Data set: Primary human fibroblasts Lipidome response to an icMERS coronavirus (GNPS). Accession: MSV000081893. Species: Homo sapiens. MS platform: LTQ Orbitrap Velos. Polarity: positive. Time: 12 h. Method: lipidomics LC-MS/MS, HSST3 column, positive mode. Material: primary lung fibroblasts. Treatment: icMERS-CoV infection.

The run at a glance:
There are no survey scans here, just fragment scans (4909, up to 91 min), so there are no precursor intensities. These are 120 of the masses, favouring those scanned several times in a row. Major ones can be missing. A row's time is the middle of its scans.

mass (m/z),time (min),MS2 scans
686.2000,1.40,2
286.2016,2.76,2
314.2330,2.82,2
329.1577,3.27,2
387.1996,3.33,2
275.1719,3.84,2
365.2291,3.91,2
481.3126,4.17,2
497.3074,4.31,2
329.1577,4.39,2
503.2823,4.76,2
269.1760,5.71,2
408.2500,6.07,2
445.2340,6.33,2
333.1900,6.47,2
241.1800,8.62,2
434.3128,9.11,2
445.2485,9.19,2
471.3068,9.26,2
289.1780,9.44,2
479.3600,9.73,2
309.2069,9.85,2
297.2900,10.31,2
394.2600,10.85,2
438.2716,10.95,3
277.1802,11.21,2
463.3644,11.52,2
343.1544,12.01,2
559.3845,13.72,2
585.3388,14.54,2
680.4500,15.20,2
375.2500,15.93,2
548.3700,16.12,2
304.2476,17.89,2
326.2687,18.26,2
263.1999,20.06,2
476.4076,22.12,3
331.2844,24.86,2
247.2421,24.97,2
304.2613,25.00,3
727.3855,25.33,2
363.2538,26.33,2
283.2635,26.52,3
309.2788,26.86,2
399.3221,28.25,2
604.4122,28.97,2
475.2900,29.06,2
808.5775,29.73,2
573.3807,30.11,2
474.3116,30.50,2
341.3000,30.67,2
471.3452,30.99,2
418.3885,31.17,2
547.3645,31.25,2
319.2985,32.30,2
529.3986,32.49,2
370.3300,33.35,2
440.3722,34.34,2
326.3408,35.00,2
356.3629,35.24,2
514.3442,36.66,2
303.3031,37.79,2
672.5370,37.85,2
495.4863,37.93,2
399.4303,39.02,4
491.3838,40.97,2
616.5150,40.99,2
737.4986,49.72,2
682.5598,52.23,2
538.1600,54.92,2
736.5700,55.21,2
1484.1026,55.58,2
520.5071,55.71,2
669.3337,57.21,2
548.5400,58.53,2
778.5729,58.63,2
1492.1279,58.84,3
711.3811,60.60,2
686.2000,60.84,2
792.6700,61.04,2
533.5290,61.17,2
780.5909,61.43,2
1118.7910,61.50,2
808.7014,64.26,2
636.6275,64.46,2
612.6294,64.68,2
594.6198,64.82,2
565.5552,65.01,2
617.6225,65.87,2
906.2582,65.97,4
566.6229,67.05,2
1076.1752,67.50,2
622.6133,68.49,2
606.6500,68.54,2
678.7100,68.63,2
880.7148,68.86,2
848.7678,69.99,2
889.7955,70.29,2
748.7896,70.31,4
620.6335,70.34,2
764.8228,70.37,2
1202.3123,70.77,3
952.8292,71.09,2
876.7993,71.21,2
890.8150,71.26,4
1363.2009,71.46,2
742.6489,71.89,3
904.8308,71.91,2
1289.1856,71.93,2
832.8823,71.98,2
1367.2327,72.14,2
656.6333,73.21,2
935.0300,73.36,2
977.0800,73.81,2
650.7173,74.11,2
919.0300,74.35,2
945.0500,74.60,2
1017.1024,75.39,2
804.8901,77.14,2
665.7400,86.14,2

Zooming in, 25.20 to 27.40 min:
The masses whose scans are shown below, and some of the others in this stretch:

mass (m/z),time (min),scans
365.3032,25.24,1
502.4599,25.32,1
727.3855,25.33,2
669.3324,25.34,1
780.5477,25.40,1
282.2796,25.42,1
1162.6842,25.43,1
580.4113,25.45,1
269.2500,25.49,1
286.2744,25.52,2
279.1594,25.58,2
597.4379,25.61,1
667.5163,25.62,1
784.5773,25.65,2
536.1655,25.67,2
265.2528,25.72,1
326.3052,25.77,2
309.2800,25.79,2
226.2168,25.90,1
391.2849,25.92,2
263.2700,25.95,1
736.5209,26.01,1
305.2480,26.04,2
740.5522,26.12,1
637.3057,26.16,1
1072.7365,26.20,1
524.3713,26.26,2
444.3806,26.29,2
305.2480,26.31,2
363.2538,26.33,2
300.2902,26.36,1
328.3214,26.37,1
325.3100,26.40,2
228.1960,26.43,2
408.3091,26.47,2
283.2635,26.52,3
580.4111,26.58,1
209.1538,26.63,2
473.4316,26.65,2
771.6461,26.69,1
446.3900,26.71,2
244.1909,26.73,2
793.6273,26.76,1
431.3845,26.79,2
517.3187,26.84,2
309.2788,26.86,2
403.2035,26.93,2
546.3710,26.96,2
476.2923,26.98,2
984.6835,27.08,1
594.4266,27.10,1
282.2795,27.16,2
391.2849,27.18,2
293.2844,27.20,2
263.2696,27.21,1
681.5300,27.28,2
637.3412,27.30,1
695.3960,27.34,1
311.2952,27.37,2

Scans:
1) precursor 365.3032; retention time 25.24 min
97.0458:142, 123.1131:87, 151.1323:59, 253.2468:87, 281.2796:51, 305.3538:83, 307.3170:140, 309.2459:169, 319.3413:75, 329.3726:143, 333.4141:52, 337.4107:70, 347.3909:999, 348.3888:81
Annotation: Best ion formula, uncertain: C23H41O3+. A better scan would help confirm this.

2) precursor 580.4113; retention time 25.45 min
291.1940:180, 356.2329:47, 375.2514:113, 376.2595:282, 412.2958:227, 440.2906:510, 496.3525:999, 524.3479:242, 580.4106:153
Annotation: Best ion formula, uncertain: C35H54N3O4+. Confidence 0.64.
Assigned peaks: 291.1940 = C18H27O3+ | 356.2329 = C21H30N3O2+ | 375.2514 = C23H35O4+ | 376.2595 = C21H34N3O3+ | 412.2958 = C25H38N3O2+ (loss of C10H16O2) | 440.2906 = C26H38N3O3+ (loss of C9H16O) | 496.3525 = C30H46N3O3+ (loss of C5H8O) | 524.3479 = C31H46N3O4+ (loss of C4H8) | 580.4106 = C35H54N3O4+ precursor

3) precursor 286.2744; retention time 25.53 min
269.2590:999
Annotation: The ion is C17H36NO2+. A better scan would help confirm this. Much of the strong signal is not assigned to this ion.

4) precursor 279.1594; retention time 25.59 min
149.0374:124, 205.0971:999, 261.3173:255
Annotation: The ion is C16H23O4+. A better scan would help confirm this. Much of the strong signal is not assigned to this ion.

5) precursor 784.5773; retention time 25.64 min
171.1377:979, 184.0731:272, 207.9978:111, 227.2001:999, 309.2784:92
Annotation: [M+NH4]+ of C40H78O13; probably CCCCCCCCCCCC(=O)OCCOCCOCCOCCOCCOCCOCCOCCOCCOCCOC(=O)CCCCCCC or a near isomer. Confidence 0.71. Likely class: Glycerolipids.
Assigned peaks: 171.1377 = C10H19O2+ | 227.2001 = C14H27O2+ | 309.2784 = C20H37O2+

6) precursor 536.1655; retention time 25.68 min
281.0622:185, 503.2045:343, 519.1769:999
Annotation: Likely siloxane background ion. A better scan would help confirm this. Confidence 0.93.

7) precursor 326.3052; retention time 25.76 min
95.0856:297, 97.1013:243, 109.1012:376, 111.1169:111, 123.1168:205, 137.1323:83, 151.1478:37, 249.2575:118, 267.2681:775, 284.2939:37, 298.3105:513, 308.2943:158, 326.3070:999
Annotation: Likely formula C20H39NO2 ([M+H]+, ion C20H40NO2+). Confidence 0.96.
Assigned peaks: 95.0856 = C7H11+ | 97.1013 = C7H13+ | 109.1012 = C8H13+ | 111.1169 = C8H15+ | 123.1168 = C9H15+ | 137.1323 = C10H17+ (loss of C10H23NO2) | 151.1478 = C11H19+ (loss of C9H21NO2) | 249.2575 = C18H33+ (loss of C2H7NO2) | 267.2681 = C18H35O+ (loss of C2H5NO) | 284.2939 = C18H38NO+ (loss of C2H2O) | 298.3105 = C19H40NO+ (loss of CO) | 308.2943 = C20H38NO+ (loss of H2O) | 326.3070 = C20H40NO2+ precursor
Chance of each structure for C20H39NO2 [M+H]+: N-(2-oxoethyl)octadecanamide, CCCCCCCCCCCCCCCCCC(=O)NCC=O, p=0.24 | none of these, p=0.76

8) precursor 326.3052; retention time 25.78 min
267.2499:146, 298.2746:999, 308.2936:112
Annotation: The ion is C20H40NO2+. Confidence 1.00.
Assigned peaks: 298.2746 = C18H36NO2+ (loss of C2H4) | 308.2936 = C20H38NO+ (loss of H2O)

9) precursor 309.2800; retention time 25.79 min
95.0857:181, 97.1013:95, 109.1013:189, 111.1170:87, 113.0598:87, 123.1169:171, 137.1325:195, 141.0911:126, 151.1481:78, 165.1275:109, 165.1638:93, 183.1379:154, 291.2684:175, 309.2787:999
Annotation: The ion is C20H37O2+. Confidence 1.00.
Assigned peaks: 95.0857 = C7H11+ | 97.1013 = C7H13+ | 109.1013 = C8H13+ | 111.1170 = C8H15+ (loss of C12H22O2) | 113.0598 = C6H9O2+ (loss of C14H28) | 123.1169 = C9H15+ (loss of C11H22O2) | 137.1325 = C10H17+ (loss of C10H20O2) | 141.0911 = C8H13O2+ (loss of C12H24) | 151.1481 = C11H19+ (loss of C9H18O2) | 165.1275 = C11H17O+ (loss of C9H20O) | 165.1638 = C12H21+ (loss of C8H16O2) | 183.1379 = C11H19O2+ (loss of C9H18) | 291.2684 = C20H35O+ (loss of H2O) | 309.2787 = C20H37O2+ precursor

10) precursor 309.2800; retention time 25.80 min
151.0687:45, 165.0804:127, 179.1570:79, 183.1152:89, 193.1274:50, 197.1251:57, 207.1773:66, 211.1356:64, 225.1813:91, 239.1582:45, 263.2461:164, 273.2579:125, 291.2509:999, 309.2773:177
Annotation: The ion is C20H37O2+. A better scan would help confirm this. Much of the strong signal is not assigned to this ion.

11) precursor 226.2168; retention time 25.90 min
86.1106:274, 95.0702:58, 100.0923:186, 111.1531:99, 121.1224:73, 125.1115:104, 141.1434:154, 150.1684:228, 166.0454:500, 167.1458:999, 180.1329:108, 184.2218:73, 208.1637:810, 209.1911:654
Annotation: Best ion formula, uncertain: C14H28NO+. Much of the strong signal is not assigned to this ion.

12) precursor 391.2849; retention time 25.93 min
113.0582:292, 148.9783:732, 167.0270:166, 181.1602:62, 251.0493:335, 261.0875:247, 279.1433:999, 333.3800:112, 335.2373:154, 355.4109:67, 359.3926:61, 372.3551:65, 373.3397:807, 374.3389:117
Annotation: The ion is C24H39O4+. A better scan would help confirm this. Much of the strong signal is not assigned to this ion.

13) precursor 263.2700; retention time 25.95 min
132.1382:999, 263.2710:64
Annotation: Best ion formula, uncertain: C14H35N2O2+. Confidence 0.74.
Assigned peaks: 132.1382 = C7H18NO+ (loss of C7H17NO) | 263.2710 = C14H35N2O2+ precursor

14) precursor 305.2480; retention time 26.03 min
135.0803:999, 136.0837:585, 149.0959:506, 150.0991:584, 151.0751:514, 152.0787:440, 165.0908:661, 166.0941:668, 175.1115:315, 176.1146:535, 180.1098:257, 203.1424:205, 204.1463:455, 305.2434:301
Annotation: The ion is C20H33O2+. Confidence 0.99.
Assigned peaks: 135.0803 = C9H11O+ (loss of C11H22O) | 149.0959 = C10H13O+ (loss of C10H20O) | 151.0751 = C9H11O2+ (loss of C11H22) | 165.0908 = C10H13O2+ (loss of C10H20) | 175.1115 = C12H15O+ (loss of C8H18O) | 203.1424 = C14H19O+ (loss of C6H14O)

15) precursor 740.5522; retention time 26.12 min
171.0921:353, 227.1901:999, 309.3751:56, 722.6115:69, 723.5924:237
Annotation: Best ion formula, uncertain: C38H78NO12+. A better scan would help confirm this.

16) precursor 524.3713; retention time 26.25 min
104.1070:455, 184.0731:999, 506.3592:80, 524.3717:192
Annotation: Lipid: LPC 18:0 (C26H54NO7P, [M+H]+). The spectrum gives chain length, not branching or attachment site.
Assigned peaks: 104.1070 = C5H14NO+ | 184.0731 = C5H15NO4P+ | 506.3592 = C26H53NO6P+ (loss of H2O) | 524.3717 = C26H55NO7P+ precursor

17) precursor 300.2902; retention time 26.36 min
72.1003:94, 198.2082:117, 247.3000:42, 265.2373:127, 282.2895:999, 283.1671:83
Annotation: The ion is C18H38NO2+. A better scan would help confirm this.

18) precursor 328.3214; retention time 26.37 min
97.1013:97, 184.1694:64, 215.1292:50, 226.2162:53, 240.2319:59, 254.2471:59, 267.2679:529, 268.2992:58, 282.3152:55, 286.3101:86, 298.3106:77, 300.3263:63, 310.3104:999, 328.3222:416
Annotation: Tentatively NAE 18:0, CCCCCCCCCCCCCCCCCC(=O)NCCO or a related isomer (C20H41NO2, [M+H]+). Confidence 0.56.
Assigned peaks: 97.1013 = C7H13+ | 184.1694 = C11H22NO+ (loss of C9H20O) | 226.2162 = C14H28NO+ (loss of C6H14O) | 240.2319 = C15H30NO+ (loss of C5H12O) | 254.2471 = C16H32NO+ (loss of C4H10O) | 267.2679 = C18H35O+ (loss of C2H7NO) | 268.2992 = C18H38N+ (loss of C2H4O2) | 282.3152 = C19H40N+ (loss of CH2O2) | 286.3101 = C18H40NO+ (loss of C2H2O) | 298.3106 = C19H40NO+ (loss of CH2O) | 300.3263 = C19H42NO+ (loss of CO) | 310.3104 = C20H40NO+ (loss of H2O) | 328.3222 = C20H42NO2+ precursor
Chance of each structure for C20H41NO2 [M+H]+: NAE 18:0, CCCCCCCCCCCCCCCCCC(=O)NCCO, p=0.17 | N-(hydroxymethyl)-N-methyloctadecanamide, CCCCCCCCCCCCCCCCCC(=O)N(C)CO, p=0.07 | none of these, p=0.76

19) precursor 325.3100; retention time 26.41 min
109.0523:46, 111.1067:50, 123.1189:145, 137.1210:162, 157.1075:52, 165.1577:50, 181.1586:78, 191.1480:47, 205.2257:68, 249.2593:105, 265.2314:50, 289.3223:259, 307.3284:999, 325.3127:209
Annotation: The ion is C21H41O2+. A better scan would help confirm this. Much of the strong signal is not assigned to this ion.

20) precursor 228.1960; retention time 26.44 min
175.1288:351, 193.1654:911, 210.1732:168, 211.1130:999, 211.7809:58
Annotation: Best ion formula, uncertain: C13H26NO2+. Much of the strong signal is not assigned to this ion.

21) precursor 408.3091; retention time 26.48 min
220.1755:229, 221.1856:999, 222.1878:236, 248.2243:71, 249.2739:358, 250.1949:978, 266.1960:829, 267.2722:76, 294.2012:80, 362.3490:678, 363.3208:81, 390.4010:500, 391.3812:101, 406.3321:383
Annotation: Best ion formula, uncertain: C24H42NO4+. A better scan would help confirm this. Much of the strong signal is not assigned to this ion.

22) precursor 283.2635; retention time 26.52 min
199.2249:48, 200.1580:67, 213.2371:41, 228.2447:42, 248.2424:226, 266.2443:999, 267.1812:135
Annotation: The ion is C18H35O2+. A better scan would help confirm this. Much of the strong signal is not assigned to this ion.

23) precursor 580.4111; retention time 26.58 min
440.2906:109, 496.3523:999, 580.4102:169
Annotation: Best ion formula, uncertain: C35H54N3O4+. Confidence 0.64.
Assigned peaks: 440.2906 = C26H38N3O3+ (loss of C9H16O) | 496.3523 = C30H46N3O3+ (loss of C5H8O) | 580.4102 = C35H54N3O4+ precursor

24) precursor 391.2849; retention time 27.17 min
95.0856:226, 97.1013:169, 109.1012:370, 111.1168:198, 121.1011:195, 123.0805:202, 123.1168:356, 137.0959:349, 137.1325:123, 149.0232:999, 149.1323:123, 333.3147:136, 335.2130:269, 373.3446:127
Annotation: Likely formula C24H38O4 ([M+H]+, ion C24H39O4+). A better scan would help confirm this. Confidence 0.87.
Assigned peaks: 95.0856 = C7H11+ | 97.1013 = C7H13+ | 109.1012 = C8H13+ | 111.1168 = C8H15+ | 121.1011 = C9H13+ | 123.0805 = C8H11O+ | 123.1168 = C9H15+ | 137.0959 = C9H13O+ | 137.1325 = C10H17+ | 149.0232 = C8H5O3+ | 149.1323 = C11H17+

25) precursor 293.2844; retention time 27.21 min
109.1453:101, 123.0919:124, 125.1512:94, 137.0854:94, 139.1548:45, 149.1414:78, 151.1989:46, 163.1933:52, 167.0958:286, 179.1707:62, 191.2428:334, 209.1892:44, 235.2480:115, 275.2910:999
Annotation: The ion is C20H37O+. A better scan would help confirm this. Much of the strong signal is not assigned to this ion.

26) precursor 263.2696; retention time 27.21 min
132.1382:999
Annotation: Best ion formula, uncertain: C14H35N2O2+. Confidence 0.74.
Assigned peaks: 132.1382 = C7H18NO+ (loss of C7H17NO)

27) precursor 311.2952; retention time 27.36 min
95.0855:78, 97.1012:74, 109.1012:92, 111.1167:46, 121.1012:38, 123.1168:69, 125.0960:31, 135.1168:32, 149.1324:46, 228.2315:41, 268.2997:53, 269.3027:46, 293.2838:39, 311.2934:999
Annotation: Best ion formula, uncertain: C20H39O2+. Confidence 0.87.
Assigned peaks: 95.0855 = C7H11+ | 97.1012 = C7H13+ | 109.1012 = C8H13+ | 111.1167 = C8H15+ | 121.1012 = C9H13+ | 123.1168 = C9H15+ (loss of C11H24O2) | 125.0960 = C8H13O+ (loss of C12H26O) | 135.1168 = C10H15+ | 149.1324 = C11H17+ | 293.2838 = C20H37O+ (loss of H2O) | 311.2934 = C20H39O2+ precursor

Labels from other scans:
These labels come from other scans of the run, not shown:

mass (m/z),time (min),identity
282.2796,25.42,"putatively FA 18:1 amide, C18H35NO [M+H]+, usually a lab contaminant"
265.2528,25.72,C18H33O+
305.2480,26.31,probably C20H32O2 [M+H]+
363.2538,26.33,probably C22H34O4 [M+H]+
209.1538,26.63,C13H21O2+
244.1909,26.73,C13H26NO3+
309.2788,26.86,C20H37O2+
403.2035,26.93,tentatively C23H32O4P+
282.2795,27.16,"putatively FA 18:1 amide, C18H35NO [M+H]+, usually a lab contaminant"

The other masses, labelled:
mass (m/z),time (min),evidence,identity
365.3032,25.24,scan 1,tentatively C23H41O3+
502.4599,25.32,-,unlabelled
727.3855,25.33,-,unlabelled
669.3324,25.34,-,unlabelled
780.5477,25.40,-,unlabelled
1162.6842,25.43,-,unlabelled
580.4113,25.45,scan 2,tentatively C35H54N3O4+
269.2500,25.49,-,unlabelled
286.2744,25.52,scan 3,probably C17H36NO2+ (the spectrum may be mixed)
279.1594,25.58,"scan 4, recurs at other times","probably C16H23O4+ (the spectrum may be mixed) (perhaps background, or a peak's tail)"
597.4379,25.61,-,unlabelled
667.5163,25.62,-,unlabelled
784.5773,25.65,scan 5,"likely CCCCCCCCCCCC(=O)OCCOCCOCCOCCOCCOCCOCCOCCOCCOCCOC(=O)CCCCCCC or an isomer, C40H78O13 [M+NH4]+, usually a lab contaminant"
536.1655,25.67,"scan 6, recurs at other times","probably a siloxane background ion (perhaps background, or a peak's tail)"
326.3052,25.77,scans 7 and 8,probably C20H39NO2 [M+H]+
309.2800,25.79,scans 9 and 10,C20H37O2+
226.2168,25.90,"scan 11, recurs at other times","tentatively C14H28NO+ (the spectrum may be mixed) (perhaps background, or a peak's tail)"
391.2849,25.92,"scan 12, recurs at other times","probably C24H39O4+ (the spectrum may be mixed) (perhaps background, or a peak's tail)"
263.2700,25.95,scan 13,tentatively C14H35N2O2+
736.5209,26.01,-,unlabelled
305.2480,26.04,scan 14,C20H33O2+
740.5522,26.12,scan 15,tentatively C38H78NO12+
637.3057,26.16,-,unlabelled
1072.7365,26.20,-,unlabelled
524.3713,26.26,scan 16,"LPC 18:0, C26H54NO7P [M+H]+"
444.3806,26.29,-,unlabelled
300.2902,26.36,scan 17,probably C18H38NO2+
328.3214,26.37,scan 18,"tentatively NAE 18:0 or an isomer, C20H41NO2 [M+H]+"
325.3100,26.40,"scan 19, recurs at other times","probably C21H41O2+ (the spectrum may be mixed) (perhaps background, or a peak's tail)"
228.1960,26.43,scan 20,tentatively C13H26NO2+ (the spectrum may be mixed)
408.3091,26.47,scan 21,tentatively C24H42NO4+ (the spectrum may be mixed)
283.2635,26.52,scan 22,probably C18H35O2+ (the spectrum may be mixed)
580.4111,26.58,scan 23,tentatively C35H54N3O4+
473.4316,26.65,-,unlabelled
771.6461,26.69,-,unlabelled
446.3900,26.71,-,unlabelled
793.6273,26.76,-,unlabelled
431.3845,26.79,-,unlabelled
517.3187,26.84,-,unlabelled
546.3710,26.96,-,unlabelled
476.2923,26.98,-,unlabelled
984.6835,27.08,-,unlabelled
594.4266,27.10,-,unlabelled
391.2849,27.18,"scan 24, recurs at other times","probably C24H38O4 [M+H]+ (perhaps background, or a peak's tail)"
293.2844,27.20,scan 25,probably C20H37O+ (the spectrum may be mixed)
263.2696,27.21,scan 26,tentatively C14H35N2O2+
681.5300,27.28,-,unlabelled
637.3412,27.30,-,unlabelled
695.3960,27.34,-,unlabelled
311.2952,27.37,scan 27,tentatively C20H39O2+